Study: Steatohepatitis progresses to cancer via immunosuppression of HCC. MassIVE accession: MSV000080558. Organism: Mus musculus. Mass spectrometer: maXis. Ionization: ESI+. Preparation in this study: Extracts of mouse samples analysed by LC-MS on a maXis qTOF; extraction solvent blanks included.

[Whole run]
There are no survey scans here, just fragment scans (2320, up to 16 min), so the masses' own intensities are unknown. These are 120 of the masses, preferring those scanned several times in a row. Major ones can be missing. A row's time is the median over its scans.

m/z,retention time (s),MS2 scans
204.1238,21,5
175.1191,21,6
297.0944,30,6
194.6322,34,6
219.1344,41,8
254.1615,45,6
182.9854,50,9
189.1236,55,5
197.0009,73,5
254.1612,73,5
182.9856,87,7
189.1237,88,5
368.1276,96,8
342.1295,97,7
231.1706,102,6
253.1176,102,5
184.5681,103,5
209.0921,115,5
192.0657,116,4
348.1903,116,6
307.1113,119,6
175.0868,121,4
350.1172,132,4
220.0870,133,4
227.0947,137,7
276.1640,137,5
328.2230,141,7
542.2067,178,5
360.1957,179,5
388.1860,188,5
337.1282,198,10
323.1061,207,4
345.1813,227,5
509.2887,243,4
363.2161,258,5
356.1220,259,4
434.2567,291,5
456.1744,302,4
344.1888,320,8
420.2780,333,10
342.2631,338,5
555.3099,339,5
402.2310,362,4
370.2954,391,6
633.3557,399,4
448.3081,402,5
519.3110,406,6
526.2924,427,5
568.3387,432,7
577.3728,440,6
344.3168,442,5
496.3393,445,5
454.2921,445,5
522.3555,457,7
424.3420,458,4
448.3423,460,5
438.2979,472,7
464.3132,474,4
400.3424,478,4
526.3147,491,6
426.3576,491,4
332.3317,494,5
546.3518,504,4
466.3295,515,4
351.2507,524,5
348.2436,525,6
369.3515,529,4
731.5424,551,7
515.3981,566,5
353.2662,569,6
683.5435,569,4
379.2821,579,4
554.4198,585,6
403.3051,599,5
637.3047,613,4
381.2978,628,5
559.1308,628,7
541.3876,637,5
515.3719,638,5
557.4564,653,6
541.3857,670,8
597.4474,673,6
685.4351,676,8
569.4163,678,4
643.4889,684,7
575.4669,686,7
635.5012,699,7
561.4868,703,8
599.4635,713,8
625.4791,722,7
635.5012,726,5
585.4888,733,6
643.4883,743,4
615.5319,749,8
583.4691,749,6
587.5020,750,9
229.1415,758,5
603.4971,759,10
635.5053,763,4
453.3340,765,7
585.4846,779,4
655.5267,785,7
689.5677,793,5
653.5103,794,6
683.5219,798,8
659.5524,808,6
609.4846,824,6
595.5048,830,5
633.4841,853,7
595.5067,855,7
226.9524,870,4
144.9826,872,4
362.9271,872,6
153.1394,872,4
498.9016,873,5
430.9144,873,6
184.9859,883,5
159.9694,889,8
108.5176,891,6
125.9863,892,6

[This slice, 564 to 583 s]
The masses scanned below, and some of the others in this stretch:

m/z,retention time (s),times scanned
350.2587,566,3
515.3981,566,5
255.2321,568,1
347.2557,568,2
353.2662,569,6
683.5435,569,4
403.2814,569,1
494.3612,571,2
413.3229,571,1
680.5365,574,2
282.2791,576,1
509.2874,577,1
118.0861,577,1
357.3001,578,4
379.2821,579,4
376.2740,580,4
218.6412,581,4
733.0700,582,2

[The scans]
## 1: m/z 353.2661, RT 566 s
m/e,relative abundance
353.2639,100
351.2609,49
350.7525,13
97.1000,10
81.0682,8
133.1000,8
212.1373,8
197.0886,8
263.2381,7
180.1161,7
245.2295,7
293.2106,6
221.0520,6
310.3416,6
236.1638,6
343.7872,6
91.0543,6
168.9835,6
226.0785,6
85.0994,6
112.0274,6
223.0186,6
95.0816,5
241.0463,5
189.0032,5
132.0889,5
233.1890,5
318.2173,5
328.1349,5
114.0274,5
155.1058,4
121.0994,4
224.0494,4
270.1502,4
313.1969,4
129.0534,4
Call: Fragments with one fitting formula: 97.1000 C7H13+, 85.0994 C6H13+.

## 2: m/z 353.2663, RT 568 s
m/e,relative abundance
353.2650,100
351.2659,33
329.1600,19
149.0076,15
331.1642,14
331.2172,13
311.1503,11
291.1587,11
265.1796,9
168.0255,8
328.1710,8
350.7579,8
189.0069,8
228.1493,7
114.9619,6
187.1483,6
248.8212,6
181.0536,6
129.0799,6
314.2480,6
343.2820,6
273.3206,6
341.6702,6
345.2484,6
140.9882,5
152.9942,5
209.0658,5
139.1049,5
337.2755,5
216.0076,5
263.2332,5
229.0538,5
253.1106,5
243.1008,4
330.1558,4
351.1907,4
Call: Best ion formula, uncertain: C21H37O4+. This scan alone may not settle the call. Some main peaks are unassigned, so the spectrum may be mixed.

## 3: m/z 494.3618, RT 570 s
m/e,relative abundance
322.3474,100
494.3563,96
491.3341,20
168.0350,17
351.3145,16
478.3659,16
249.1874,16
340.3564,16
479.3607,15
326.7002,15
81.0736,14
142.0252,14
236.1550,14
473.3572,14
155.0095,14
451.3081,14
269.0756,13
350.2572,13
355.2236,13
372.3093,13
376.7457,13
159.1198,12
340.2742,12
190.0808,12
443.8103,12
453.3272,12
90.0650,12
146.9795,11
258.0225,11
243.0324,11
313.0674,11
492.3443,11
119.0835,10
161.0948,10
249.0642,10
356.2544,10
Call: The ion is C25H53NO6P+. This scan alone may not settle the call.

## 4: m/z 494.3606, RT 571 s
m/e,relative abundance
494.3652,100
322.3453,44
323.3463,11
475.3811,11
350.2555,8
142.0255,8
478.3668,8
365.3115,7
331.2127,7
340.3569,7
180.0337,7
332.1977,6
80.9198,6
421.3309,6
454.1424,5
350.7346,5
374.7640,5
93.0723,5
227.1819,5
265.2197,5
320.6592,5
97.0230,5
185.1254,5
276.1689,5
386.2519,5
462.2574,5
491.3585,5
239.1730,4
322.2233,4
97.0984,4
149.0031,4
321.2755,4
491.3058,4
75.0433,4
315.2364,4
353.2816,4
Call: The ion is C25H53NO6P+. This scan alone may not settle the call.

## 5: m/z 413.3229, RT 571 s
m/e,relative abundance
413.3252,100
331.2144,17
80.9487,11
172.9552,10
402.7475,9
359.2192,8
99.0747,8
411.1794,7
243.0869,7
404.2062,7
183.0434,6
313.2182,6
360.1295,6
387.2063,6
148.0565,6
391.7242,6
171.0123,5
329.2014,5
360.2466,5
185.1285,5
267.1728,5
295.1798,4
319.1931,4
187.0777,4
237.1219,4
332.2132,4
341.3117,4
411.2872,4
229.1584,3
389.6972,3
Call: The ion is C22H46NaO5+. This ion alone may not settle the call.

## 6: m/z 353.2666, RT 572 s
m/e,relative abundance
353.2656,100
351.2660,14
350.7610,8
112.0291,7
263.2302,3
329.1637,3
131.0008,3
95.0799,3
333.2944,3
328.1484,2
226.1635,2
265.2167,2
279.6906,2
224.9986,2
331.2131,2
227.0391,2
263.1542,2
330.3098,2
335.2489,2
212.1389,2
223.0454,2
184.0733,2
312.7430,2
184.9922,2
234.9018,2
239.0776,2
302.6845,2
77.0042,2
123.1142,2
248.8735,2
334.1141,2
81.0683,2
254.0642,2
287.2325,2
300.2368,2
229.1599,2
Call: Best ion formula, uncertain: C21H37O4+. This scan alone may not settle the call.

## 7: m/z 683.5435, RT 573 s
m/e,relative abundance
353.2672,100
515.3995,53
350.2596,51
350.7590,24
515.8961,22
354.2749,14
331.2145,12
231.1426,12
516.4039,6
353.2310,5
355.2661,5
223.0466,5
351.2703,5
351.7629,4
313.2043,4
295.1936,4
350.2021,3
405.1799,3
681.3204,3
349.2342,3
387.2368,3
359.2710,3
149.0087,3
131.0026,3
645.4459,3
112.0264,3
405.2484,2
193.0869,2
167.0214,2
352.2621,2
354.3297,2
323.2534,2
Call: The ion is C38H76NaO8+.

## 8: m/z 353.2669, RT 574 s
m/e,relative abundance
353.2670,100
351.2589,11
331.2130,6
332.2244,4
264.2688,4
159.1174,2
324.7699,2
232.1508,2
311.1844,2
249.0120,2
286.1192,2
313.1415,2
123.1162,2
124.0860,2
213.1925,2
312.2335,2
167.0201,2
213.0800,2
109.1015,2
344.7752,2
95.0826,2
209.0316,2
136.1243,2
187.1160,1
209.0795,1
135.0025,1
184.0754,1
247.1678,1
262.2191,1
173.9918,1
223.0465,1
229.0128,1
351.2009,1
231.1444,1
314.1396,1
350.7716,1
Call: Best ion formula, uncertain: C21H37O4+. This scan alone may not settle the call.

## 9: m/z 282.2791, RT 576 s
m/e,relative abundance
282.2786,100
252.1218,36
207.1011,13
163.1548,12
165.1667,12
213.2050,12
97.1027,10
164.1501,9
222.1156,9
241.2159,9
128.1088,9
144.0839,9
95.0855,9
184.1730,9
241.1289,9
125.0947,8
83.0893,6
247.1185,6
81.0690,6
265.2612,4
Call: The ion is C18H36NO+. This scan alone may not settle the call.

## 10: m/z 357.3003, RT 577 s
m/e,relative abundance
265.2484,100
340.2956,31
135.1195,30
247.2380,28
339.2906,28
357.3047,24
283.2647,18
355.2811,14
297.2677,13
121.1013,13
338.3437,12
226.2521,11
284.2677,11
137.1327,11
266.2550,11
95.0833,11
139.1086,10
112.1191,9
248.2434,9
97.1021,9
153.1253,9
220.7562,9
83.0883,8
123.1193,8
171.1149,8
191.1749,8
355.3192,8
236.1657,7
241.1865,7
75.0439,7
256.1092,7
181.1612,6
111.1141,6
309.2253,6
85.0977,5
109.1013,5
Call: The ion is C21H41O4+. This scan alone may not settle the call. Some main peaks are unassigned, so the spectrum may be mixed.

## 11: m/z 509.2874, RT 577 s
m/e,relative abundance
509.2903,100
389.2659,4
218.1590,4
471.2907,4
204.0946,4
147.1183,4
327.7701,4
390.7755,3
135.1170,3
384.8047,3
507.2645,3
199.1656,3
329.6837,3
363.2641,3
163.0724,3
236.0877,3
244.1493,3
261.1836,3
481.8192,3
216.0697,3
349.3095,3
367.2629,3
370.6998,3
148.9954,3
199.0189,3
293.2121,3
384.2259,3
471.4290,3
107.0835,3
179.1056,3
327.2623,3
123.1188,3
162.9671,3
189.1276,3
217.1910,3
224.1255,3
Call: Best ion formula, uncertain: C29H42NaO6+. This scan alone may not settle the call.

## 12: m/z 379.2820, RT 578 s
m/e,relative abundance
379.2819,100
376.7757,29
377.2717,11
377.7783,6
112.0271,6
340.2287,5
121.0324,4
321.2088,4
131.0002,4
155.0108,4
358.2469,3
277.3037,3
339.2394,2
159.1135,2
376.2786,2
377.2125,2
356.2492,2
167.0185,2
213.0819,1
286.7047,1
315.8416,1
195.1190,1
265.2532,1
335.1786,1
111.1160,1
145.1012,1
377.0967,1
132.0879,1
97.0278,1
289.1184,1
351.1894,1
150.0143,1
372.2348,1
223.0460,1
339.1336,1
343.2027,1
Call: The ion is C21H40NaO4+. This ion alone may not settle the call.

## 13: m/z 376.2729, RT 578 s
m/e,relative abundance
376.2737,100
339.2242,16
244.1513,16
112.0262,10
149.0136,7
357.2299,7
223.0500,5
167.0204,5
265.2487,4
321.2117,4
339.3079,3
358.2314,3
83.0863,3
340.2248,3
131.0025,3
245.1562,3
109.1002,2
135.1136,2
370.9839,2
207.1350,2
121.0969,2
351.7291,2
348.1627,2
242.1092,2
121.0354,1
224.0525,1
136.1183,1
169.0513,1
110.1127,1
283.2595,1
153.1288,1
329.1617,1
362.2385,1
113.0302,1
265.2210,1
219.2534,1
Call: Fragments with one fitting formula: 153.1288 C10H17O+, 83.0863 C6H11+.

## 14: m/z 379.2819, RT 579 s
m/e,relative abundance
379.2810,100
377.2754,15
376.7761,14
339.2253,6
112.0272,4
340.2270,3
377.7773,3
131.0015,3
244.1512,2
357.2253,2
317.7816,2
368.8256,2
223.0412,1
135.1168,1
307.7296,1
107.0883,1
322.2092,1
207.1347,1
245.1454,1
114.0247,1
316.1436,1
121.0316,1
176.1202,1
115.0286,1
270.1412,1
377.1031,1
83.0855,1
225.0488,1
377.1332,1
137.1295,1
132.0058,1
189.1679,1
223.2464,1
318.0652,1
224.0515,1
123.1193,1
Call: Best ion formula, uncertain: C21H40NaO4+.

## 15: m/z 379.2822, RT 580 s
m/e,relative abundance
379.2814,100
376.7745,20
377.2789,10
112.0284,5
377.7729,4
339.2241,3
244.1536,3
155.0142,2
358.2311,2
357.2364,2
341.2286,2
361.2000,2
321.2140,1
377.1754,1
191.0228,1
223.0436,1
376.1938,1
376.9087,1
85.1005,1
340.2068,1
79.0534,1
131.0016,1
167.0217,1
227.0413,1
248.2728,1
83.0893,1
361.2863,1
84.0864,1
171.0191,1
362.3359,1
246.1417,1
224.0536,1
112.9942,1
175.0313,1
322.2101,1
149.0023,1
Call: Best ion formula, uncertain: C21H40NaO4+.

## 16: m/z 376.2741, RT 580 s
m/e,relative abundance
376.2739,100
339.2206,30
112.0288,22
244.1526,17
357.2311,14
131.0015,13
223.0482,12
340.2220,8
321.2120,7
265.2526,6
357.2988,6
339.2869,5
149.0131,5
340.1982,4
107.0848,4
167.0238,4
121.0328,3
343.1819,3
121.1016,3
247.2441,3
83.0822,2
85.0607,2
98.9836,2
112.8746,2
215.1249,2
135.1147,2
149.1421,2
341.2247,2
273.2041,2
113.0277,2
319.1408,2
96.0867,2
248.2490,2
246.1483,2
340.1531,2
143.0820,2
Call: Fragments with one fitting formula: 121.1016 C9H13+.

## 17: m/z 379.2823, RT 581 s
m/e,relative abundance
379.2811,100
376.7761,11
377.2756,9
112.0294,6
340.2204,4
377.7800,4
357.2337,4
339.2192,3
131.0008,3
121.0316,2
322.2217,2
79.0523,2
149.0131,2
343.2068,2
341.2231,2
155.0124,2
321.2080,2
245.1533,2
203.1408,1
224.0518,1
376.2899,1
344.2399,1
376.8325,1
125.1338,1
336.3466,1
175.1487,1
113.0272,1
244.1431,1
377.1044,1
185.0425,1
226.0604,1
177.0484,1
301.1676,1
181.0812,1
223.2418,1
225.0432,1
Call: The ion is C21H40NaO4+. This ion alone may not settle the call.

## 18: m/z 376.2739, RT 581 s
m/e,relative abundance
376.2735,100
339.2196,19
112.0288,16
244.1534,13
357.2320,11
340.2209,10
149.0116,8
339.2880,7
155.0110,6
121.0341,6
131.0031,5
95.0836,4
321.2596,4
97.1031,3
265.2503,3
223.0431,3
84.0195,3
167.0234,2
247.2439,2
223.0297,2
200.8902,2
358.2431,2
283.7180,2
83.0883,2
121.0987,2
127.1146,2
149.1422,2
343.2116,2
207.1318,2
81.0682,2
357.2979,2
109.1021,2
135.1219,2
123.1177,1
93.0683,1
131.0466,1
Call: Fragments with one fitting formula: 123.1177 C9H15+, 109.1021 C8H13+.

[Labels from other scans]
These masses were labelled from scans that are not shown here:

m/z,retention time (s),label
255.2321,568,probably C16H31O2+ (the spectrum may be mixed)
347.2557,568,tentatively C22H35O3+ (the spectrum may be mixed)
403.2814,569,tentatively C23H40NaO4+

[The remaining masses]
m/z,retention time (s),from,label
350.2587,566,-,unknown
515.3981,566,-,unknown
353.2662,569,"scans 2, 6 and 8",tentatively C21H37O4+ (the spectrum may be mixed)
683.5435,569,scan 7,probably C38H76NaO8+
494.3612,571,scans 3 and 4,probably C25H53NO6P+
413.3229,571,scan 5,probably C22H46NaO5+
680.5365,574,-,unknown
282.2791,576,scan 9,probably C18H36NO+
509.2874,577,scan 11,tentatively C29H42NaO6+
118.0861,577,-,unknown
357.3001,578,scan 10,probably C21H41O4+ (the spectrum may be mixed)
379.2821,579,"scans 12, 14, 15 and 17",probably C21H40NaO4+
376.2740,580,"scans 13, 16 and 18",unknown
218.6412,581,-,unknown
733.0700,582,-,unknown